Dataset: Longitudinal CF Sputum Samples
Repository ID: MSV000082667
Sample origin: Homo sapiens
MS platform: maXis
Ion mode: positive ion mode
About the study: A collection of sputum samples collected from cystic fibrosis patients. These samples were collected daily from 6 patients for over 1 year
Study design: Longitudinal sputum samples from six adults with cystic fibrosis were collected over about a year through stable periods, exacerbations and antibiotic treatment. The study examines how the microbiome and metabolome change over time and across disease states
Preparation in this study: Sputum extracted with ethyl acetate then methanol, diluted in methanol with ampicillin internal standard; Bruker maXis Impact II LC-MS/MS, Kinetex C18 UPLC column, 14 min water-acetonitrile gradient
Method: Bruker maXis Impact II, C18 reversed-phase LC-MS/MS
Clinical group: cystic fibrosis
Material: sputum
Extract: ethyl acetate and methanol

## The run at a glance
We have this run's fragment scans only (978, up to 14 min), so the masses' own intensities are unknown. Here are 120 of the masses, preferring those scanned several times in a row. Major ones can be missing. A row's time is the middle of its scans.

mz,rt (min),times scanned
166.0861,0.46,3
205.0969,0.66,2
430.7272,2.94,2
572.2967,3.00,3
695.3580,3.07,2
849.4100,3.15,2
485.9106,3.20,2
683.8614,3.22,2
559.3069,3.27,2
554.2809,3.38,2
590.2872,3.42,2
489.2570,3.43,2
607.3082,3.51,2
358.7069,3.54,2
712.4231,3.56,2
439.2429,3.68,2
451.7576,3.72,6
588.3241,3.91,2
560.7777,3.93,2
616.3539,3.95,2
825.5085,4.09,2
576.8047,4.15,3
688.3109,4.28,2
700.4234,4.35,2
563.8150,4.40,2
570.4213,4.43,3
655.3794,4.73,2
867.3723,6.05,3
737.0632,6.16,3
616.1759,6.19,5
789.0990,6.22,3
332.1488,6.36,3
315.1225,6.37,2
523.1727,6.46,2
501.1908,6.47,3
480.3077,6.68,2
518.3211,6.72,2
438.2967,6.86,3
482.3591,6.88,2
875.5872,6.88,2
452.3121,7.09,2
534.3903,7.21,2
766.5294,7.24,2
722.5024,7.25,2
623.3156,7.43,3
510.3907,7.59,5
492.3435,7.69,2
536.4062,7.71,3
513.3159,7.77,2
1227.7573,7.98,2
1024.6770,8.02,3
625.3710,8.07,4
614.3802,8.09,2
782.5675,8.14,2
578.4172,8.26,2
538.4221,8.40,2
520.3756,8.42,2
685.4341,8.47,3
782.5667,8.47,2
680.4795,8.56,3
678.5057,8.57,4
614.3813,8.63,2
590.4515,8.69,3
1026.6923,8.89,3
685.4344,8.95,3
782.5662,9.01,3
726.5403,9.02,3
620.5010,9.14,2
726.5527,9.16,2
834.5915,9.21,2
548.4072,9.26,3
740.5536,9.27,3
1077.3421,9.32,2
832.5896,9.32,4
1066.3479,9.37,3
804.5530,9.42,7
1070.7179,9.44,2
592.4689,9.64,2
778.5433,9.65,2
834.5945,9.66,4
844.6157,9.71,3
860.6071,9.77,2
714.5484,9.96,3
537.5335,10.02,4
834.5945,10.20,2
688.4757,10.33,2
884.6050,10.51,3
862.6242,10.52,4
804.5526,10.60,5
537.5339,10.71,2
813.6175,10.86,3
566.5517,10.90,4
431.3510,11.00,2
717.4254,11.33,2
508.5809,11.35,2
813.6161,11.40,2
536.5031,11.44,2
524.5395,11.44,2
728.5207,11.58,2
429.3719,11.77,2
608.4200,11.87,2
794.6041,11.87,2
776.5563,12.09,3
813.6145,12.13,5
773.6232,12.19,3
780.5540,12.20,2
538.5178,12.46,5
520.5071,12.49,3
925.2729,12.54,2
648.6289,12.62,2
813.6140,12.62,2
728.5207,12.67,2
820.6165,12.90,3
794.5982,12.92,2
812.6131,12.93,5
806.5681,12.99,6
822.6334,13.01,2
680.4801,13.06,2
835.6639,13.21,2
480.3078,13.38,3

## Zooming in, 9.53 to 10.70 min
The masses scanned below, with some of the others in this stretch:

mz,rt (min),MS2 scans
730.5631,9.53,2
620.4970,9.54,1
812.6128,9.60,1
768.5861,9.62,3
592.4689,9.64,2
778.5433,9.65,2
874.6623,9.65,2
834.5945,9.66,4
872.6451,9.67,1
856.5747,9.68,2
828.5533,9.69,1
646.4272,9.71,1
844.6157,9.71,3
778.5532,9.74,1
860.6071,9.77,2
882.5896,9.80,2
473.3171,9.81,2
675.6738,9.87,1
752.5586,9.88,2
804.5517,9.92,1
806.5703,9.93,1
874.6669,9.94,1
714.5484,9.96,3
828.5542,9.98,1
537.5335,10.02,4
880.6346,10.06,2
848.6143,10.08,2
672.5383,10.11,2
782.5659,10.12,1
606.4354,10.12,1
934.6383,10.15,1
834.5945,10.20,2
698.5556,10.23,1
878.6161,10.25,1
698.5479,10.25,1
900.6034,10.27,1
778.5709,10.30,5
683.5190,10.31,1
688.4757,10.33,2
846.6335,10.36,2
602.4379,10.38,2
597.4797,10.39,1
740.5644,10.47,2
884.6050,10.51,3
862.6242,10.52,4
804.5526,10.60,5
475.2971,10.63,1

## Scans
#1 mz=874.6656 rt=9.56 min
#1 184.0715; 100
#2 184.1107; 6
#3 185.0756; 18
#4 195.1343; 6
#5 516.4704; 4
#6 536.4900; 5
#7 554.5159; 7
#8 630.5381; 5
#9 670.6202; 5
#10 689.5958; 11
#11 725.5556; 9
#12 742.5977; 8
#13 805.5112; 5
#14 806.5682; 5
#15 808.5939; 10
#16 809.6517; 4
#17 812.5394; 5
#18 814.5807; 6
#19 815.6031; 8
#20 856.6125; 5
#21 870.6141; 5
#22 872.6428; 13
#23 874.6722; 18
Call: [M+H]+ of PC O-44:7, C52H92NO7P (rule-based lipid annotation). Only the total of carbons and double bonds is known.
Annotated peaks: 184.1107 = C13H14N+; 689.5958 = C44H82O3P+ (loss of C8H11NO4); 874.6722 = C52H93NO7P+ precursor

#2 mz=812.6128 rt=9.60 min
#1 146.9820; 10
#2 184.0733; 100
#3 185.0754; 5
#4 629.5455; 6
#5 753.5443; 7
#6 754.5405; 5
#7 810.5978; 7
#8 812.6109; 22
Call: Ion C46H87NO8P+, likely [M+H]+ of C46H86NO8P; structure open. Class: Glycerophospholipids.
Annotated peaks: 753.5443 = C43H78O8P+ (loss of C3H9N); 812.6109 = C46H87NO8P+ precursor

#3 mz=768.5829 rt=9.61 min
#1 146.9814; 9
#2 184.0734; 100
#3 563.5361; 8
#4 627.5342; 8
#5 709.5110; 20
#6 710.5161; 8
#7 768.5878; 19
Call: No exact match. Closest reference: PC 36:1 ([M+Na]+ 810.5983), shifted by -42.0106 (-C2H2O). 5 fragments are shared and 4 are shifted. Formula C42H84NO7P, [M+Na]+. The formula is firmer than the structure.
Annotated peaks: 146.9814 = C2H5NaO4P+; 627.5342 = C41H71O4+; 709.5110 = C39H75NaO7P+ (loss of C3H9N); 768.5878 = C42H84NNaO7P+ precursor

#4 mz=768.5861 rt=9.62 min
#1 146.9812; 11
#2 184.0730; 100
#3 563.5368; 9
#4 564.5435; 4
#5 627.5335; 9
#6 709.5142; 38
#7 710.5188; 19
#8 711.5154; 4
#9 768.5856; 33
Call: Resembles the [M+Na]+ spectrum of PC 36:1 (m/z 810.5983); the precursor differs by -C2H2O. (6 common, 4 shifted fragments) That gives C42H84NO7P ([M+Na]+). The formula is firmer than the structure.
Annotated peaks: 146.9812 = C2H5NaO4P+; 709.5142 = C39H75NaO7P+ (loss of C3H9N); 768.5856 = C42H84NNaO7P+ precursor

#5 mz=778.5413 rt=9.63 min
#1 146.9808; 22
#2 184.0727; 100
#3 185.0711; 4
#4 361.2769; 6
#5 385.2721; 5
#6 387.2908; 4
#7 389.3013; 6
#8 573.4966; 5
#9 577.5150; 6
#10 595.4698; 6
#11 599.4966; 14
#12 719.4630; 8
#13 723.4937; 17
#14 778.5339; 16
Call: Lipid PC 36:6 (C44H76NO8P, [M+H]+); chains and positions are not fixed.
Annotated peaks: 719.4630 = C41H68O8P+ (loss of C3H9N); 723.4937 = C41H72O8P+ (loss of C3H5N); 778.5339 = C44H77NO8P+ precursor

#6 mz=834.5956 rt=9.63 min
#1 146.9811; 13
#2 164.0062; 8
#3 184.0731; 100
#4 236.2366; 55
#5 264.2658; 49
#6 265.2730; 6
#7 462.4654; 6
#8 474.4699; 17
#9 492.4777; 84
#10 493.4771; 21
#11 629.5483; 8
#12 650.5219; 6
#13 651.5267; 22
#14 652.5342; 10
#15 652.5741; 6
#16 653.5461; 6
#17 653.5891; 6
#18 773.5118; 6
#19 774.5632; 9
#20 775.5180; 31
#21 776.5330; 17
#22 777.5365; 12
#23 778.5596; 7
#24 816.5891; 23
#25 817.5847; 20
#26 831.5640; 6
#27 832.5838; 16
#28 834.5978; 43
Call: Comes out with scan 2, and together they fit one molecule, C46H86NO8P, as [M+H]+ there and [M+Na]+ here. The ion is then C46H86NNaO8P+.
Annotated peaks: 146.9811 = C2H5NaO4P+; 236.2366 = C16H30N+; 264.2658 = C16H35NNa+; 492.4777 = C32H62NO2+; 493.4771 = C36H61+; 650.5219 = C37H74NNaO4P+ (loss of C9H12O4); 652.5741 = C38H80NNaO3P+ (loss of C8H6O5); 776.5330 = C43H78NaO8P+•; 777.5365 = C43H79NaO8P+ (loss of C3H7N); 816.5891 = C46H84NNaO7P+ (loss of H2O); 834.5978 = C46H86NNaO8P+ precursor

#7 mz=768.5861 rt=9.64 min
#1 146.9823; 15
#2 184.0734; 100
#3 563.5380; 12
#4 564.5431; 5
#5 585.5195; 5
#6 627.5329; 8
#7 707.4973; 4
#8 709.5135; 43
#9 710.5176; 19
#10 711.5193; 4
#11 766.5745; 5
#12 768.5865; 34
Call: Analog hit: PC 36:1 | [M+Na]+ | delta -42.0106 | -C2H2O. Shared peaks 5, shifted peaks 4. Formula C42H84NO7P, [M+Na]+. The formula is firmer than the structure.
Annotated peaks: 146.9823 = C2H5NaO4P+; 585.5195 = C37H70NaO3+ (loss of C5H14NO4P); 709.5135 = C39H75NaO7P+ (loss of C3H9N); 768.5865 = C42H84NNaO7P+ precursor

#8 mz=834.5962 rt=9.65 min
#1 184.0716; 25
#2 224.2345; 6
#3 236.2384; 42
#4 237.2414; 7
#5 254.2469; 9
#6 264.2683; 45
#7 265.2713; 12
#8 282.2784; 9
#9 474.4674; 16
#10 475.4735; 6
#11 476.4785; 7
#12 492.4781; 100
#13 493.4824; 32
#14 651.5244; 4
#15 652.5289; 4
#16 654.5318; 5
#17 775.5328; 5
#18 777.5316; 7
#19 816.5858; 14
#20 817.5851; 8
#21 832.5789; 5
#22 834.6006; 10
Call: Elutes with scan 2, and together they fit one molecule, C46H86NO8P, as [M+H]+ there and [M+Na]+ here. Going by this scan only: Ion C44H84NO13+, likely [M+H]+ of C44H83NO13; structure open. Class: Sphingolipids.
Annotated peaks: 254.2469 = C16H32NO+; 264.2683 = C18H34N+; 282.2784 = C18H36NO+; 474.4674 = C32H60NO+; 492.4781 = C32H62NO2+; 652.5289 = C42H70NO4+; 654.5318 = C38H72NO7+ (loss of C6H12O6); 777.5316 = C41H77O13+ (loss of C3H7N); 834.6006 = C44H84NO13+ precursor

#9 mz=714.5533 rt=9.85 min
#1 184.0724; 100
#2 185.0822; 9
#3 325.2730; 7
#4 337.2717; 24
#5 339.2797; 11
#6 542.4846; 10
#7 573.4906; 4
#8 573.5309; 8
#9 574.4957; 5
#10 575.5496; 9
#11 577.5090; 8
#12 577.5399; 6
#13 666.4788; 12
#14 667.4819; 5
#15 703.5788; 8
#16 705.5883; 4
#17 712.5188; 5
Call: Tentative composition C39H77N3O6P+.
Annotated peaks: 325.2730 = C20H37O3+; 577.5399 = C33H74N2O3P+ (loss of C6H3NO3)

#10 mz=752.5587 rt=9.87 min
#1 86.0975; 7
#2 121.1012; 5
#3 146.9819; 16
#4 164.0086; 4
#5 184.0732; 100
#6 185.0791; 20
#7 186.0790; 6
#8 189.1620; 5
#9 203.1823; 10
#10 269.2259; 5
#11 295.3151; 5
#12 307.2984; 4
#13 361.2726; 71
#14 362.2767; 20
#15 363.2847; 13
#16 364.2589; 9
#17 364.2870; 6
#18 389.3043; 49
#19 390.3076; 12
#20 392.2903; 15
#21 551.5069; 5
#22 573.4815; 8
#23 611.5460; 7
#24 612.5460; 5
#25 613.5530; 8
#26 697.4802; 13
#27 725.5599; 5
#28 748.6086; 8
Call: The ion is C43H79NO7P+. Class: Glycerophospholipids.
Annotated peaks: 121.1012 = C9H13+; 269.2259 = C20H29+; 307.2984 = C21H39O+; 361.2726 = C23H37O3+; 364.2589 = C18H39NO4P+; 389.3043 = C25H41O3+; 392.2903 = C20H43NO4P+; 612.5460 = C37H75NO3P+ (loss of C6H4O4); 613.5530 = C41H73O3+ (loss of C2H6NO4P)

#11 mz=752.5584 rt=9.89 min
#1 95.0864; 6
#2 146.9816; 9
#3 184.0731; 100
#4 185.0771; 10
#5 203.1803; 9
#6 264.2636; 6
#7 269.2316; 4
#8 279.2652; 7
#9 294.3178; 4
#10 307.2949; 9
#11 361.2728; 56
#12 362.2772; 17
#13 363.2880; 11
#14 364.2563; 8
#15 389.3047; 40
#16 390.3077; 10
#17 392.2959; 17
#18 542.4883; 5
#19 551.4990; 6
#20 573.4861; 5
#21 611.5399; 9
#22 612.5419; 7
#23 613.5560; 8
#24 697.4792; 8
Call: The ion is C43H79NO7P+. Class: Glycerophospholipids.
Annotated peaks: 361.2728 = C23H37O3+; 363.2880 = C23H39O3+; 389.3047 = C25H41O3+; 573.4861 = C37H65O4+ (loss of C6H14NO3P); 611.5399 = C41H71O3+ (loss of C2H8NO4P); 613.5560 = C41H73O3+ (loss of C2H6NO4P)

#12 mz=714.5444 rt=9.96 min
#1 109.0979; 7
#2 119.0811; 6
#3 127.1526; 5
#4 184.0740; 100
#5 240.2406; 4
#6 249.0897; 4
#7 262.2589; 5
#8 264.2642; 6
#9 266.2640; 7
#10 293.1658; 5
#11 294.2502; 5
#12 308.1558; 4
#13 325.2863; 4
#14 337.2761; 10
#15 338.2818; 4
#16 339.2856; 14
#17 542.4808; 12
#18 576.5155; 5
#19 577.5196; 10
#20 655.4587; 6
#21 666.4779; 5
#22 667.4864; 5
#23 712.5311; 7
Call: Level 3: PC O-32:3 | C40H76NO7P | [M+H]+. Sum composition; the individual chains are not resolved.
Annotated peaks: 249.0897 = C17H13O2+; 577.5196 = C37H69O4+ (loss of C3H8NO3P)

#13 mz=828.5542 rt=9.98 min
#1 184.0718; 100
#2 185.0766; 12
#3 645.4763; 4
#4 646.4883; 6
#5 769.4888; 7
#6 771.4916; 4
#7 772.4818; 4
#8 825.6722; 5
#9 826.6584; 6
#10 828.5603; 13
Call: [M+H]+ of PC 40:9, C48H78NO8P (rule-based lipid annotation).
Annotated peaks: 771.4916 = C45H72O8P+ (loss of C3H7N); 828.5603 = C48H79NO8P+ precursor

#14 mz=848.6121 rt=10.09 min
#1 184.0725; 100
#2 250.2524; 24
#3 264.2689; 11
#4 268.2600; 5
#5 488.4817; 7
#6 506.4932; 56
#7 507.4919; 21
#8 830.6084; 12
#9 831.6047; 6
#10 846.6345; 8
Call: The ion is best explained as C49H87NO8P+.
Annotated peaks: 250.2524 = C17H32N+; 264.2689 = C18H34N+; 488.4817 = C33H62NO+; 506.4932 = C33H64NO2+; 507.4919 = C37H63+

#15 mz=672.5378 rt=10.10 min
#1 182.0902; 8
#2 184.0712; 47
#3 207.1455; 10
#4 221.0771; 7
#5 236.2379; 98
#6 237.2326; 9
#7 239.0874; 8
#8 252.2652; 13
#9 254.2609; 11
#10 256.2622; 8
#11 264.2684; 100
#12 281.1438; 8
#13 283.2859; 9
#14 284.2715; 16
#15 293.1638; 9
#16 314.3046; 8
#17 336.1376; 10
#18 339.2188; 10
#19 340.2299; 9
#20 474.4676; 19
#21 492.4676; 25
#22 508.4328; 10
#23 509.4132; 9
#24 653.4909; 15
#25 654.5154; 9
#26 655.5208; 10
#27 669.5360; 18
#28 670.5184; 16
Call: hexosylceramide; HexCer 32:1;O2; C38H73NO8; [M+H]+. Only the total of carbons and double bonds is known.
Annotated peaks: 256.2622 = C16H34NO+; 264.2684 = C18H34N+; 314.3046 = C19H40NO2+; 474.4676 = C32H60NO+ (loss of C6H14O7); 492.4676 = C36H60+•; 508.4328 = C31H58NO4+ (loss of C7H16O4)

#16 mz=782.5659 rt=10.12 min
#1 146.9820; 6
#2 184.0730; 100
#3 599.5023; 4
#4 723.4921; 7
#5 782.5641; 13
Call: The ion is C42H82NNaO8P+.
Annotated peaks: 146.9820 = C2H5NaO4P+; 723.4921 = C39H73NaO8P+ (loss of C3H9N); 782.5641 = C42H82NNaO8P+ precursor

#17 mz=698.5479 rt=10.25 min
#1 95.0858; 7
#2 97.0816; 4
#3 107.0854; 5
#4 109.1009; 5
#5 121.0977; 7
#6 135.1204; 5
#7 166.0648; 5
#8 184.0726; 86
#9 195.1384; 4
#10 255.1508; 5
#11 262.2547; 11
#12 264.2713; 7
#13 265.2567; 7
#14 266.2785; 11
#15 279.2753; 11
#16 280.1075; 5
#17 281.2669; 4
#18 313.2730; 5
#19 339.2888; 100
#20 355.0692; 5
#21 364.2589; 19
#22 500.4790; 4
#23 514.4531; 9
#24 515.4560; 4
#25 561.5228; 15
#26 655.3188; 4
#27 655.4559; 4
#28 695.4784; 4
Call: Tentative composition C40H77NO6P+.
Annotated peaks: 95.0858 = C7H11+; 107.0854 = C8H11+; 109.1009 = C8H13+; 166.0648 = C12H8N+; 195.1384 = C12H19O2+; 313.2730 = C19H37O3+; 339.2888 = C21H39O3+; 364.2589 = C18H39NO4P+; 561.5228 = C37H69O3+ (loss of C3H8NO3P)

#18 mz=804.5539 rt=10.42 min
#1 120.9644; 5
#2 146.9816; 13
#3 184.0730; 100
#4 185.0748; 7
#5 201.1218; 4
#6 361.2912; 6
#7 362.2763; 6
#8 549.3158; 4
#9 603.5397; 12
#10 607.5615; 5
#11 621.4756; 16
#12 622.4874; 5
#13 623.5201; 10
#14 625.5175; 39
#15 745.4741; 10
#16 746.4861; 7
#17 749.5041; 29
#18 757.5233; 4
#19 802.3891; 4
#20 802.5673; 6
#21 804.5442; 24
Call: Ion C46H79NO8P+, likely [M+H]+ of C46H78NO8P; structure open. Class: Glycerophospholipids.
Annotated peaks: 623.5201 = C45H67O+; 804.5442 = C46H79NO8P+ precursor

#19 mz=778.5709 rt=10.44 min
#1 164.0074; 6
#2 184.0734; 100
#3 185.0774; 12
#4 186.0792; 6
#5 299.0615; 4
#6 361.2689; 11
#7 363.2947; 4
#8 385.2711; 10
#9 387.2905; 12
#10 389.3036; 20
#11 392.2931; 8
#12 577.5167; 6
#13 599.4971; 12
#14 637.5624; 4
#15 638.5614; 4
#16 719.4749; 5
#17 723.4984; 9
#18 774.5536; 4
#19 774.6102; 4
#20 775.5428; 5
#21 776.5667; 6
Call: The ion is C45H81NO7P+.
Annotated peaks: 385.2711 = C18H42O6P+; 389.3036 = C25H41O3+; 577.5167 = C37H69O4+; 638.5614 = C39H77NO3P+ (loss of C6H4O4)

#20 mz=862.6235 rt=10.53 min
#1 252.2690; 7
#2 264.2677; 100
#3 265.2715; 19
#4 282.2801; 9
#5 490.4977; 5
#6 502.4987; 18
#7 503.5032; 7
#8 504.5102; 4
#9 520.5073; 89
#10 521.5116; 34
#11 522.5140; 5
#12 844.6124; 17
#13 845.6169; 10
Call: [M+H]+ of Hex2Cer 18:1;O2/16:0, C46H87NO13; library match, given at the level the spectrum supports.
Annotated peaks: 252.2690 = C17H34N+; 264.2677 = C18H34N+; 490.4977 = C33H64NO+; 502.4987 = C34H64NO+; 520.5073 = C34H66NO2+; 844.6124 = C46H86NO12+ (loss of H2O); 845.6169 = C46H87NO12+•

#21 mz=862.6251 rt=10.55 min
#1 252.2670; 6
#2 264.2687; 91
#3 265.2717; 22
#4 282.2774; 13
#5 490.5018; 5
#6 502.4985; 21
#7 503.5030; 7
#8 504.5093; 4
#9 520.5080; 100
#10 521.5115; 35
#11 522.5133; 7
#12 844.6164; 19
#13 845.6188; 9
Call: Hex2Cer 18:1;O2/16:0, C46H87NO13, [M+H]+ (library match).
Annotated peaks: 252.2670 = C17H34N+; 264.2687 = C18H34N+; 282.2774 = C18H36NO+; 502.4985 = C34H64NO+; 520.5080 = C34H66NO2+; 844.6164 = C46H86NO12+ (loss of H2O)

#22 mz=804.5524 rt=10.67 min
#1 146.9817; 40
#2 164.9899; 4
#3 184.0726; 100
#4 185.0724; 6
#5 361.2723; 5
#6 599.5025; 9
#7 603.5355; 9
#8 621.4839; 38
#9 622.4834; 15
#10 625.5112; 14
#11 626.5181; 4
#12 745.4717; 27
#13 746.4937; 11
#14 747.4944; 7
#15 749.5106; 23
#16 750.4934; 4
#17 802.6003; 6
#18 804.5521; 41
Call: The ion is C44H80NNaO8P+. Class: Glycerophospholipids.
Annotated peaks: 146.9817 = C2H5NaO4P+; 603.5355 = C39H71O4+; 804.5521 = C44H80NNaO8P+ precursor

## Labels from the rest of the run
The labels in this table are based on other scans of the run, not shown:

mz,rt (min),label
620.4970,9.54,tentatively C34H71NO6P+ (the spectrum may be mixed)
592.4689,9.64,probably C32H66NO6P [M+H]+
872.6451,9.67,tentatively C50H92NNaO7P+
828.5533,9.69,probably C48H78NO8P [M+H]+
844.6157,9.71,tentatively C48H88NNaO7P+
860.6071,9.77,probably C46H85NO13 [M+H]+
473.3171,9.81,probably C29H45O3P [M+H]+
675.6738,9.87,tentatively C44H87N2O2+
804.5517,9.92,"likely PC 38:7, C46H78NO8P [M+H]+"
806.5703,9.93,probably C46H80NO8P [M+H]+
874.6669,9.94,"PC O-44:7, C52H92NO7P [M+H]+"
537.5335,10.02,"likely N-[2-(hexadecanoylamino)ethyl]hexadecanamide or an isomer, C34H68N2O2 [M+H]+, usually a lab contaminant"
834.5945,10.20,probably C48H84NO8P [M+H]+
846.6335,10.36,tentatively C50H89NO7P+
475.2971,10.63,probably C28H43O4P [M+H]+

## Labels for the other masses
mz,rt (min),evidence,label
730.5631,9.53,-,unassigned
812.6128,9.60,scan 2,probably C46H86NO8P [M+H]+
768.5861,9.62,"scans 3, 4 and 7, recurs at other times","probably C42H84NO7P [M+Na]+ (perhaps background, or a peak's tail)"
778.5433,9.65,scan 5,"PC 36:6, C44H76NO8P [M+H]+"
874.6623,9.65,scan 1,"PC O-44:7, C52H92NO7P [M+H]+"
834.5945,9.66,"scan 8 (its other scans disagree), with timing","probably C44H83NO13 [M+H]+, though it may just be [M+Na]+ of the molecule that gives 812.6128 (C46H86NO8P)"
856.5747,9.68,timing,probably [M+2Na-H]+ of the molecule that gives 812.6128 (C46H86NO8P)
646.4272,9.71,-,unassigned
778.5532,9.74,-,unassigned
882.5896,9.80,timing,probably [M+Na]+ of the molecule that gives 860.6071 (C46H85NO13)
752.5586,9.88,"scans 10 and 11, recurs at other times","C43H79NO7P+ (perhaps background, or a peak's tail)"
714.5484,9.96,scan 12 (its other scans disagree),"PC O-32:3, C40H76NO7P [M+H]+"
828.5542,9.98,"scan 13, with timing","PC 40:9, C48H78NO8P [M+H]+, though it may just be [M+Na]+ of the molecule that gives 806.5703 (C46H80NO8P)"
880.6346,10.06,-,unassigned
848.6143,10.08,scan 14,C49H87NO8P+
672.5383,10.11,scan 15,"HexCer 32:1;O2, C38H73NO8 [M+H]+"
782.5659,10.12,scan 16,C42H82NNaO8P+
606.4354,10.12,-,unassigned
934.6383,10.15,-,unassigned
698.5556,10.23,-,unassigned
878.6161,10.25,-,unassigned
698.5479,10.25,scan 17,tentatively C40H77NO6P+
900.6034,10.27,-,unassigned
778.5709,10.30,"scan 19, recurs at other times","C45H81NO7P+ (perhaps background, or a peak's tail)"
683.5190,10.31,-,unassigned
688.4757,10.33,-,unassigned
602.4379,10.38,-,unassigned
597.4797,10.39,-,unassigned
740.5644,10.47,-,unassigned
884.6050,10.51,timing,probably [M+Na]+ of the molecule that gives 862.6242 (putatively Hex2Cer 18:1;O2/16:0)
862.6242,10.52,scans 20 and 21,"putatively Hex2Cer 18:1;O2/16:0, C46H87NO13 [M+H]+"
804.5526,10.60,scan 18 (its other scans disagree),probably C46H78NO8P [M+H]+

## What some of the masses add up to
- At 9.60 min, 2 masses probably come from one molecule, C46H86NO8P: 812.6128 [M+H]+ and 856.5747 [M+2Na-H]+.
- At 9.77 min, 2 masses probably come from one molecule, C46H85NO13: 860.6071 [M+H]+ and 882.5896 [M+Na]+.
- At 10.52 min, 2 masses probably come from one molecule, putatively Hex2Cer 18:1;O2/16:0 (C46H87NO13): 862.6242 [M+H]+ and 884.6050 [M+Na]+.